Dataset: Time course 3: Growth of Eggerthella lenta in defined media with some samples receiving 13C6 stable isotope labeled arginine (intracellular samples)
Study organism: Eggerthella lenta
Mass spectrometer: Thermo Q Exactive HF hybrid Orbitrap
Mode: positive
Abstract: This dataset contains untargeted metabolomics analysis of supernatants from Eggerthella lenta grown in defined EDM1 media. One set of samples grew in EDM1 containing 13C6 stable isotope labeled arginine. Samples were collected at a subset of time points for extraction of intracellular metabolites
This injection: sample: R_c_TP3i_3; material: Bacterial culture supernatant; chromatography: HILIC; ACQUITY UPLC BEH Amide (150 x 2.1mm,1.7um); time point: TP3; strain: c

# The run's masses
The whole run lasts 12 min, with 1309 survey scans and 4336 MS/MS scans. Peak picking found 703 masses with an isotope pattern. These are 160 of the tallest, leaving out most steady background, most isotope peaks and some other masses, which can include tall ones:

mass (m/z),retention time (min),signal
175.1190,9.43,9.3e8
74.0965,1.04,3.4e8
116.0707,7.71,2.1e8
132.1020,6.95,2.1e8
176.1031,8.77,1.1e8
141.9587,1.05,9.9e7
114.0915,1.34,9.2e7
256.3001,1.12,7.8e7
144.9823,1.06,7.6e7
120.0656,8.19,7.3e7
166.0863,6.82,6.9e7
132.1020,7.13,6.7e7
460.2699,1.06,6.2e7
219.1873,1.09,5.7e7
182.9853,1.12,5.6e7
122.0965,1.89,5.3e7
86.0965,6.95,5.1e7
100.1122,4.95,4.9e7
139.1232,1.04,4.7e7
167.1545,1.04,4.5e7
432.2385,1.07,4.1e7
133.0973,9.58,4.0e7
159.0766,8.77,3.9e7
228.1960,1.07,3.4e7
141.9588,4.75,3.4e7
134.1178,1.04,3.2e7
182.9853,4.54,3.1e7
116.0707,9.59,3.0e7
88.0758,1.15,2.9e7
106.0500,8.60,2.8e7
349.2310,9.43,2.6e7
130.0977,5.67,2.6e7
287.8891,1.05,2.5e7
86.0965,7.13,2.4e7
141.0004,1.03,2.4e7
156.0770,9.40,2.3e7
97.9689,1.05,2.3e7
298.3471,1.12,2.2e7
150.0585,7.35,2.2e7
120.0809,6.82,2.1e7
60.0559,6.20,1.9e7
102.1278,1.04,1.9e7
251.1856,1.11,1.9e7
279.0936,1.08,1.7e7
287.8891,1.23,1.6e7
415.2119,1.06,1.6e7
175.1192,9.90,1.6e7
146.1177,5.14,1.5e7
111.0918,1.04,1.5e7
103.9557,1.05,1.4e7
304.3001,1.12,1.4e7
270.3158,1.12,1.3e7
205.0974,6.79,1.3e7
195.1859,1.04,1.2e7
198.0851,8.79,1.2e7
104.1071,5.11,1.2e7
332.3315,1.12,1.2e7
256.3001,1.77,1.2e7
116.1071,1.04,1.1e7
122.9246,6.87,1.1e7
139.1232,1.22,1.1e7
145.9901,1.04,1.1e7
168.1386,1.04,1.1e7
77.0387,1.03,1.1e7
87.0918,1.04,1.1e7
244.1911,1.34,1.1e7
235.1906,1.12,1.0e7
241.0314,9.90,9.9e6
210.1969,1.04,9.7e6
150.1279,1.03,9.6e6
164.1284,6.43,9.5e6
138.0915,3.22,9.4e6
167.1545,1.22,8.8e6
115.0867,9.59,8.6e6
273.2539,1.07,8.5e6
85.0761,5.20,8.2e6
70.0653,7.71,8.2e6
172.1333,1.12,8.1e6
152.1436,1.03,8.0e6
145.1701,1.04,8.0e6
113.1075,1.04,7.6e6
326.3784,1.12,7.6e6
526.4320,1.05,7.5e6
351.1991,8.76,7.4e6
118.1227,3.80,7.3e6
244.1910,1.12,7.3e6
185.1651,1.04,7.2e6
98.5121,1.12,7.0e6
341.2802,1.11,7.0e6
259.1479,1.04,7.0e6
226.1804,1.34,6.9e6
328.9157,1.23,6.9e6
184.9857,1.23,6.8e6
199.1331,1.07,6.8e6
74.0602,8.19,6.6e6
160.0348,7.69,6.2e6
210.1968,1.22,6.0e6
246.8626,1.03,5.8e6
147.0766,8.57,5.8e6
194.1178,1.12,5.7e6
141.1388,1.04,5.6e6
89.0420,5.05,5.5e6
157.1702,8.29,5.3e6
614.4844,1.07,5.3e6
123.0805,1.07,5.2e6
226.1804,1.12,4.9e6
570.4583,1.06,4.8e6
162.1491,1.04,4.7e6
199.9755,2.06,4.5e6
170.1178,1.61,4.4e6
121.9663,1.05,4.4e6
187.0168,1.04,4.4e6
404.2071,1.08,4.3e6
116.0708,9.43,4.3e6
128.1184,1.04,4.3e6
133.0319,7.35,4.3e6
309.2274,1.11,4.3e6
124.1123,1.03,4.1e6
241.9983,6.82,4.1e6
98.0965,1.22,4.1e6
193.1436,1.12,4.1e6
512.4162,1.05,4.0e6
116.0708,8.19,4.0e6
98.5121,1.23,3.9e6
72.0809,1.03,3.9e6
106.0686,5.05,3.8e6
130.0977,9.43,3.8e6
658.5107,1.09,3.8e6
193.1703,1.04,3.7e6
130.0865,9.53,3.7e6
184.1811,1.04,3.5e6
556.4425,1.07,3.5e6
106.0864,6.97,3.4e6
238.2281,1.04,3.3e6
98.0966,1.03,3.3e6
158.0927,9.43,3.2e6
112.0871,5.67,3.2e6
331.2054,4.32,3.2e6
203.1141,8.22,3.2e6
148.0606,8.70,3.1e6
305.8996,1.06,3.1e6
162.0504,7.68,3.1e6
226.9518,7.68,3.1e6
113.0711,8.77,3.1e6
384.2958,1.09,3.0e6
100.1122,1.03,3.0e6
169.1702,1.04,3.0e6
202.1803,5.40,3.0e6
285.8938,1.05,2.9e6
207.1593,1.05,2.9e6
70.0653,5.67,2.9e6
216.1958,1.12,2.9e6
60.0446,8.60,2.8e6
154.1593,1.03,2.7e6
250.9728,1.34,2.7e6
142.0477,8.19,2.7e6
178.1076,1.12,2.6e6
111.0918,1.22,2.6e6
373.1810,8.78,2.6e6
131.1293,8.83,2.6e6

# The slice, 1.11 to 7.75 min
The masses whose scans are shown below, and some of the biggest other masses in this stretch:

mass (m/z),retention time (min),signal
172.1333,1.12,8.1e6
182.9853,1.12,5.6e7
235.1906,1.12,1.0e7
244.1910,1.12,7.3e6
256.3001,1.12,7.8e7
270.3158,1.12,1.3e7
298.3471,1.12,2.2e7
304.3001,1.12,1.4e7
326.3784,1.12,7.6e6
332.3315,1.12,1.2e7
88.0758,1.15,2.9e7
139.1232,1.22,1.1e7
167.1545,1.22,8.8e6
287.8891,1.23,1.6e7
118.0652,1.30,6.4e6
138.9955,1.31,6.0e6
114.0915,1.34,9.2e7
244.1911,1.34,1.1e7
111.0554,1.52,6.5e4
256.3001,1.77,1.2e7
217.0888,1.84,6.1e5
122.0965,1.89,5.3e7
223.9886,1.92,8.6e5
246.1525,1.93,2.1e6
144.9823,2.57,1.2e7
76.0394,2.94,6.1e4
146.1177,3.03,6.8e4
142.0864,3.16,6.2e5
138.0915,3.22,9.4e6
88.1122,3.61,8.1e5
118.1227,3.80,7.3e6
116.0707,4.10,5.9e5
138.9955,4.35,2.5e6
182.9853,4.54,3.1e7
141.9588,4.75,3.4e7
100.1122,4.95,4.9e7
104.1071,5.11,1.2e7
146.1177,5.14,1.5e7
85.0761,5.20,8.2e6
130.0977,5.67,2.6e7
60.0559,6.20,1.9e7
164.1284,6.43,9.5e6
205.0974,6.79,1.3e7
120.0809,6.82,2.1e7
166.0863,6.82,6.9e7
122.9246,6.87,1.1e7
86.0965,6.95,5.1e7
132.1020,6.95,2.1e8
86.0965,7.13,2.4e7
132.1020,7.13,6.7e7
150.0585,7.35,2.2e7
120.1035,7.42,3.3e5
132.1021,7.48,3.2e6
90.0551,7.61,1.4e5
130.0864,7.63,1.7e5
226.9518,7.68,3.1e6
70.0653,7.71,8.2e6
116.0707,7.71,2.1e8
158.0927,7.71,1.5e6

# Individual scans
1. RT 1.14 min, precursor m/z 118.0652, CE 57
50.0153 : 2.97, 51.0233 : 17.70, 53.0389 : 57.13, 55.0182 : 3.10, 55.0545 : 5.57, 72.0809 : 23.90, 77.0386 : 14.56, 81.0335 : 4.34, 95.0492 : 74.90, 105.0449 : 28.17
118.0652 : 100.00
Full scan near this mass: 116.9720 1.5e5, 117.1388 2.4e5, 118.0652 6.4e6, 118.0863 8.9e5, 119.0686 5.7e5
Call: Ion formula C8H8N+; adduct and structure open.

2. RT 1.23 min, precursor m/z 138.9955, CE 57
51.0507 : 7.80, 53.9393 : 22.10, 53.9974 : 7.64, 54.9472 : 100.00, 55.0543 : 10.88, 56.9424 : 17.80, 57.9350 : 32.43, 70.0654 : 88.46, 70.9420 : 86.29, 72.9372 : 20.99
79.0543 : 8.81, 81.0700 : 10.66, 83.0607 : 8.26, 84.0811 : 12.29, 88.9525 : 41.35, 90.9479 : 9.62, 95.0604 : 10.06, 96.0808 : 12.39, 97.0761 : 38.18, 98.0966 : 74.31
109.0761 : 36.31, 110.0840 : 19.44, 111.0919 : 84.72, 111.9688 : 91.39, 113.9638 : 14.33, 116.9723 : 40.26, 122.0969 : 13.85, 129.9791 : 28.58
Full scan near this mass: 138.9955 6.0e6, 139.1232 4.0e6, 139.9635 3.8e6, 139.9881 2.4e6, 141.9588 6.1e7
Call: Likely inorganic or metal-containing ion. Confidence 0.80.

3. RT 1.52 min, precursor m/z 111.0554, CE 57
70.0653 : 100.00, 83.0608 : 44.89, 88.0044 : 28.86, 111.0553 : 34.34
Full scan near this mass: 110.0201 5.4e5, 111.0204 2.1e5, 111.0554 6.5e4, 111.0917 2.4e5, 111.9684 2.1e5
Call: Likely formula C5H6N2O ([M+H]+, ion C5H7N2O+). The spectrum may be mixed.

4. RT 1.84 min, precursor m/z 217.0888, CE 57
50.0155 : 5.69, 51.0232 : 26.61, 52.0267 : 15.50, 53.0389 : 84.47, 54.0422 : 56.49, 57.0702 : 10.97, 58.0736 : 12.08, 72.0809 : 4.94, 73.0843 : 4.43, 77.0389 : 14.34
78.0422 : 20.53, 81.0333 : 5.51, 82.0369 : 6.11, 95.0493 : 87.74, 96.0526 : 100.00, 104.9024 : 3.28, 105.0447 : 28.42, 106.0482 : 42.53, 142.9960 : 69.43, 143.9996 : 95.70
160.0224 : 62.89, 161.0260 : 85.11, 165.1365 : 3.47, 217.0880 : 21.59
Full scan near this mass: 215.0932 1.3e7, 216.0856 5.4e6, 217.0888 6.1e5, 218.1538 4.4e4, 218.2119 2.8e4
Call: Reads as magnesium adduct ion (MgC4H16N3O4Na+). Confidence 0.55.

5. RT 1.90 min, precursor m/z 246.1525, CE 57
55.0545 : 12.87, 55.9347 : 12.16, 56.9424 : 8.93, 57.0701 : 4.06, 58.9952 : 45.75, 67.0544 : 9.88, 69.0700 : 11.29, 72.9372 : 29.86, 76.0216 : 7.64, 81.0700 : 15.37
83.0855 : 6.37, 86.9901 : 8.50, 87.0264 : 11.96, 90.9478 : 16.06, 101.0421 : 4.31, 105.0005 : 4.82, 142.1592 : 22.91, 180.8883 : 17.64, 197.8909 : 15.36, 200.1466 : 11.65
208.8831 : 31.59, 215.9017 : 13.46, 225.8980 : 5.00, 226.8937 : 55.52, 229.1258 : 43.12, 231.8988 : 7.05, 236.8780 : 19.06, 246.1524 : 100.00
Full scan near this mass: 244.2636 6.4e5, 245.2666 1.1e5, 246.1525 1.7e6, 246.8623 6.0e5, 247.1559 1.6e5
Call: Losses from the precursor: NH3 to 229.1258, CH2O2 to 200.1466. Small ions: 142.1592 C9H20N+, 83.0855 C6H11+, 81.0700 C6H9+, 69.0700 C5H9+, 67.0544 C5H7+, 57.0701 C4H9+, 55.0545 C4H7+.

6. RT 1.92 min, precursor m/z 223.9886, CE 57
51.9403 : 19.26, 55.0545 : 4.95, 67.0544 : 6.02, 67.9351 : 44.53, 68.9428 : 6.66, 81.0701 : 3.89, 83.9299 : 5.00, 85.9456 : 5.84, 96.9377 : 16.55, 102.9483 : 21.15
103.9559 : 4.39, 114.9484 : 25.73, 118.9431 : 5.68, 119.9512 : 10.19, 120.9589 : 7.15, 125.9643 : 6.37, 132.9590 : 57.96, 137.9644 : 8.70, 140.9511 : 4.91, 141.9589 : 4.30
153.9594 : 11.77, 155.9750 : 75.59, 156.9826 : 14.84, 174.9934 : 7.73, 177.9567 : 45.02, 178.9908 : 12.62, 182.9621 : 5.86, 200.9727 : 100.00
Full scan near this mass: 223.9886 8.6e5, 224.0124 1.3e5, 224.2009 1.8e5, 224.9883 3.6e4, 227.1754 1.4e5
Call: Likely inorganic or metal-containing ion. Confidence 0.80.

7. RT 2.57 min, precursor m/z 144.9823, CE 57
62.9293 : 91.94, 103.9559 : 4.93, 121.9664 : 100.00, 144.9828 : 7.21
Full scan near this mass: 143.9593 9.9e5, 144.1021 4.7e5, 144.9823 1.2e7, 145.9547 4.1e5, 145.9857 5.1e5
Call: Likely inorganic or metal-containing ion. Confidence 0.80.

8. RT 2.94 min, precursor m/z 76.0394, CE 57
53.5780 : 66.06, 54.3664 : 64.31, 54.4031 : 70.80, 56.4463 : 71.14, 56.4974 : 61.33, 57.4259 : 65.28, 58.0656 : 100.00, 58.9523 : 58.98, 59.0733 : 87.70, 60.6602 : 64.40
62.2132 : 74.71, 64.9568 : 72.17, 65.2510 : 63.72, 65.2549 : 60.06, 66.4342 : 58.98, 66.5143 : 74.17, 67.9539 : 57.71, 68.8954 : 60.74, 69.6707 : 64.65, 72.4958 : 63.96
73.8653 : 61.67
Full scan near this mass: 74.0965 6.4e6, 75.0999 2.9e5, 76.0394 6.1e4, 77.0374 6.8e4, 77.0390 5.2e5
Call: Best ion formula, uncertain: C2H6NO2+. Much of the strong signal is not assigned to this ion.

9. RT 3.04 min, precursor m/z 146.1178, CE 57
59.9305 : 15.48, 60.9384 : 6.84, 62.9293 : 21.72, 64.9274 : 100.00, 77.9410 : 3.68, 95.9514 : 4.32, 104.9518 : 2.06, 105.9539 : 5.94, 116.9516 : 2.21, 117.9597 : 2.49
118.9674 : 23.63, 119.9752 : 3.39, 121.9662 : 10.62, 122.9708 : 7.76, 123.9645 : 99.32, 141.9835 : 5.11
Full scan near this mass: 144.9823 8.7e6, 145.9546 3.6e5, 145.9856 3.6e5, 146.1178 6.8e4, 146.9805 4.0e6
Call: Best ion formula, uncertain: C7H16NO2+. Much of the strong signal is not assigned to this ion. The spectrum may be mixed.

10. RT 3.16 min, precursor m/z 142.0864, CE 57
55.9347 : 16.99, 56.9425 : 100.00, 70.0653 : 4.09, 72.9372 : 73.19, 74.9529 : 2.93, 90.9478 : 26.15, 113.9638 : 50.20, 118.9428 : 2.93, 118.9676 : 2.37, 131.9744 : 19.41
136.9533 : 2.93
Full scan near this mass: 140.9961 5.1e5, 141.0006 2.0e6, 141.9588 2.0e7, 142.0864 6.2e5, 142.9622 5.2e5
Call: Best ion formula, uncertain: C7H12NO2+. Much of the strong signal is not assigned to this ion. The spectrum may be mixed.

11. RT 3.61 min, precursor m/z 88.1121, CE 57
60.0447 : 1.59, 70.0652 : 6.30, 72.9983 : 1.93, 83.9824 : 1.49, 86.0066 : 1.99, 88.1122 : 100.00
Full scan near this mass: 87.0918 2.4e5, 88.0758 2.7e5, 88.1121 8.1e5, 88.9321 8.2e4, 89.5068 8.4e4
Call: Best ion formula, uncertain: C5H14N+.

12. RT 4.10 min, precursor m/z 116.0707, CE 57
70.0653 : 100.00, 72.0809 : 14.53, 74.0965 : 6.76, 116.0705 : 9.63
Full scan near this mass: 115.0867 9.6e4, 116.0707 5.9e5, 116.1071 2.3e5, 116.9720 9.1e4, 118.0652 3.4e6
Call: [M+H]+ of C5H9NO2; probably Proline, O=C(O)C1CCCN1 or a near isomer. Confidence 0.78. Likely class: Carboxylic acids and derivatives.
Peak formulas, by exact mass: m/z 70.0653 C4H8N+ (loss of CH2O2); m/z 72.0809 C4H10N+ (loss of CO2); m/z 116.0705 C5H10NO2+ precursor
Chance of each structure for C5H9NO2 [M+H]+: Proline, O=C(O)C1CCCN1: 39%; 2-(prop-1-enylamino)acetic acid, CC=CNCC(=O)O: 3%; something else: 58%

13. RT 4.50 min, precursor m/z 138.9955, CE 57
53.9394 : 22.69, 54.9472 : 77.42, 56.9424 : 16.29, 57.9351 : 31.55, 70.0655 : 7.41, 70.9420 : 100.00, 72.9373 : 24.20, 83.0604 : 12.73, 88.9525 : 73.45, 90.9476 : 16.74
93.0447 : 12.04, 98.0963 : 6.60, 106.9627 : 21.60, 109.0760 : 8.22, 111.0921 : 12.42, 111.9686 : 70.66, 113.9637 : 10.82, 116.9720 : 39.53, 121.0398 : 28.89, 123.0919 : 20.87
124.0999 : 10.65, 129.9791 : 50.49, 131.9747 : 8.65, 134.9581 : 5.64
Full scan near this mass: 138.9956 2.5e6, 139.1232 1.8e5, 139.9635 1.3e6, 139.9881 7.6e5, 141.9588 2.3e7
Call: Likely inorganic or metal-containing ion. Confidence 0.80.

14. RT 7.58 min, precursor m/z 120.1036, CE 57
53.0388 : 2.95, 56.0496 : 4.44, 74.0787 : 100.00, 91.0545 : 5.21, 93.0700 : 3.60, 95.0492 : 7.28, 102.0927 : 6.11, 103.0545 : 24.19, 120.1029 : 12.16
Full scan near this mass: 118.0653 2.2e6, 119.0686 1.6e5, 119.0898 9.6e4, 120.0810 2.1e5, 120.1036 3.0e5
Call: No annotation.

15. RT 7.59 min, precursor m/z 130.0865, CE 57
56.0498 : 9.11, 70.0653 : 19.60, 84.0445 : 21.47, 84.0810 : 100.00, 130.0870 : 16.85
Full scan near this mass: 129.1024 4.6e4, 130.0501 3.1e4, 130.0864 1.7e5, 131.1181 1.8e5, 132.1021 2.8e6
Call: [M+H]+ of C6H11NO2; best candidate, uncertain: Pipecolic acid, O=C(O)C1CCCCN1. Confidence 0.69. Likely class: Carboxylic acids and derivatives.
Peak formulas, by exact mass: m/z 56.0498 C3H6N+ (loss of C3H6O2); m/z 70.0653 C4H8N+ (loss of C2H4O2); m/z 84.0445 C4H6NO+ (loss of C2H6O); m/z 84.0810 C5H10N+ (loss of CH2O2); m/z 130.0870 C6H12NO2+ precursor
Chance of each structure for C6H11NO2 [M+H]+: Pipecolic acid, O=C(O)C1CCCCN1: 69%; something else: 31%

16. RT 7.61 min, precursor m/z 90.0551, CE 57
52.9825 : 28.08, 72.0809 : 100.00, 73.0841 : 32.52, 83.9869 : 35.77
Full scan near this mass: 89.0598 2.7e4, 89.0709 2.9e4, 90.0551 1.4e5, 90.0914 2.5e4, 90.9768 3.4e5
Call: Best ion formula, uncertain: C3H8NO2+. Much of the strong signal is not assigned to this ion.

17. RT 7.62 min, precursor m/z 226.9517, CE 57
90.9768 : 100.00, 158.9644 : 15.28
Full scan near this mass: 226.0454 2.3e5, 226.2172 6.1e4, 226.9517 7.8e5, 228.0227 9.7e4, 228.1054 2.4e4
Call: Likely salt cluster ion. Confidence 0.97.

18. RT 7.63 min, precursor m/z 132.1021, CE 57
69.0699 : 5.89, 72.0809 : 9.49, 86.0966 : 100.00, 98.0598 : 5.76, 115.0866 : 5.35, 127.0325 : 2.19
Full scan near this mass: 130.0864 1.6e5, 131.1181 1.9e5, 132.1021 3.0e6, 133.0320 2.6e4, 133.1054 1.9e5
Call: Tentatively Leucine, CC(C)CC(N)C(=O)O or a related isomer (C6H13NO2, [M+H]+). Confidence 0.54.
Peak formulas, by exact mass: m/z 69.0699 C5H9+ (loss of CH5NO2); m/z 72.0809 C4H10N+ (loss of C2H4O2); m/z 86.0966 C5H12N+ (loss of CH2O2); m/z 98.0598 C5H8NO+

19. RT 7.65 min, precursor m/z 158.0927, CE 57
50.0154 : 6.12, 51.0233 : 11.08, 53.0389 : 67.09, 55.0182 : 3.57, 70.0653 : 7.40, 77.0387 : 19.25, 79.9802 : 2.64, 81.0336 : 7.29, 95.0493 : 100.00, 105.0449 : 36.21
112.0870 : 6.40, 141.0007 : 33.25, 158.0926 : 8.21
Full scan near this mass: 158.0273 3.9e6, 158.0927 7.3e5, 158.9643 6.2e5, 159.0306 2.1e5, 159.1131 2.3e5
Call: Likely formula C6H11N3O2 ([M+H]+, ion C6H12N3O2+). The spectrum may be mixed.

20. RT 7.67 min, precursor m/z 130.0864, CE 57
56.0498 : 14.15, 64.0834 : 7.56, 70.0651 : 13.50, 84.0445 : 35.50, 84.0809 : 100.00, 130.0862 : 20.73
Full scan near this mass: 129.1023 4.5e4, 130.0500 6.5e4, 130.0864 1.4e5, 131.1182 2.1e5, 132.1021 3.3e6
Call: [M+H]+ of C6H11NO2; best candidate, uncertain: Pipecolic acid, O=C(O)C1CCCCN1. Confidence 0.69. Likely class: Carboxylic acids and derivatives.
Peak formulas, by exact mass: m/z 56.0498 C3H6N+ (loss of C3H6O2); m/z 70.0651 C4H8N+ (loss of C2H4O2); m/z 84.0445 C4H6NO+ (loss of C2H6O); m/z 84.0809 C5H10N+ (loss of CH2O2); m/z 130.0862 C6H12NO2+ precursor
Chance of each structure for C6H11NO2 [M+H]+: Pipecolic acid, O=C(O)C1CCCCN1: 69%; something else: 31%

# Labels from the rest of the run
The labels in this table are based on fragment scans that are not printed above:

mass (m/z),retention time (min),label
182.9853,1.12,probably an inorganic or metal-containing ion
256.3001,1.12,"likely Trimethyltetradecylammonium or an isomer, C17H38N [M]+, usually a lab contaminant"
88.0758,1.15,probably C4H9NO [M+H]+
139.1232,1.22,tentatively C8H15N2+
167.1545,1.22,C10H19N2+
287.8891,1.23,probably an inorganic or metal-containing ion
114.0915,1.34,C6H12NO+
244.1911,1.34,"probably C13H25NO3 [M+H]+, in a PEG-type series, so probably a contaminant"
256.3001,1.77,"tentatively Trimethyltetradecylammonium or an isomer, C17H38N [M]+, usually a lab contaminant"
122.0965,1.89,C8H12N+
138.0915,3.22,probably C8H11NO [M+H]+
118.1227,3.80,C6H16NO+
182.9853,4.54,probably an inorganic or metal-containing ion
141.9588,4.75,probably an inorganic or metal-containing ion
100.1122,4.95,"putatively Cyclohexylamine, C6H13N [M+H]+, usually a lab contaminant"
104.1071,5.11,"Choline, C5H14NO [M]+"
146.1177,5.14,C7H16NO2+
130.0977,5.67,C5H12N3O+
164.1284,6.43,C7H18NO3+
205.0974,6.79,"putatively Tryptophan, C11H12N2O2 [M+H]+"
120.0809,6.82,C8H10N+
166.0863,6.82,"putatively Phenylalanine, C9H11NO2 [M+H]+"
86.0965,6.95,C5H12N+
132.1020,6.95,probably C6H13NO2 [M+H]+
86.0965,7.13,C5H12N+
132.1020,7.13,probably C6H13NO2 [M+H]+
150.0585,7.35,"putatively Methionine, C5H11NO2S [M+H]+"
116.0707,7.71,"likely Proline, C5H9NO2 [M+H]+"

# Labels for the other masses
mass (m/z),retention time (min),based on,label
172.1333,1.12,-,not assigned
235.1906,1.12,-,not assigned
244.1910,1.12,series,"probably an ethoxylated polymer, one of a series with steps of C2H4O"
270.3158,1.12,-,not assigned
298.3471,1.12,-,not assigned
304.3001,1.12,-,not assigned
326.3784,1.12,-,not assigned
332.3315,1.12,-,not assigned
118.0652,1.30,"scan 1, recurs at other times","probably C8H8N+ (perhaps background, or a peak's tail)"
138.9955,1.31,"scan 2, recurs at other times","probably an inorganic or metal-containing ion (perhaps background, or a peak's tail)"
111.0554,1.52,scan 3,probably C5H6N2O [M+H]+ (the spectrum may be mixed)
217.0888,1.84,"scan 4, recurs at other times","probably a magnesium adduct ion (perhaps background, or a peak's tail)"
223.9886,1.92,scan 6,probably an inorganic or metal-containing ion
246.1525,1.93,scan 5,not assigned
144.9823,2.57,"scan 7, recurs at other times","probably an inorganic or metal-containing ion (perhaps background, or a peak's tail)"
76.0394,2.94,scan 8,tentatively C2H6NO2+ (the spectrum may be mixed)
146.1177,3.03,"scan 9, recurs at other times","tentatively C7H16NO2+ (the spectrum may be mixed) (perhaps background, or a peak's tail)"
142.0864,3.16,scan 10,tentatively C7H12NO2+ (the spectrum may be mixed)
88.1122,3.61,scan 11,tentatively C5H14N+
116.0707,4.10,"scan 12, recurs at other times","likely Proline or an isomer, C5H9NO2 [M+H]+ (perhaps background, or a peak's tail)"
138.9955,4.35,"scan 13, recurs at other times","probably an inorganic or metal-containing ion (perhaps background, or a peak's tail)"
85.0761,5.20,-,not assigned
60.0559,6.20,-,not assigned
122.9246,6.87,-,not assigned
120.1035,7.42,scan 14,not assigned
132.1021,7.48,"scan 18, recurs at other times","tentatively Leucine or an isomer, C6H13NO2 [M+H]+ (perhaps background, or a peak's tail)"
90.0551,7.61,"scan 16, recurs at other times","tentatively C3H8NO2+ (the spectrum may be mixed) (perhaps background, or a peak's tail)"
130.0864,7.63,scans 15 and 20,"tentatively Pipecolic acid, C6H11NO2 [M+H]+"
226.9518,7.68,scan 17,probably a salt cluster ion
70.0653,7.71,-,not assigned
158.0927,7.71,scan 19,probably C6H11N3O2 [M+H]+ (the spectrum may be mixed)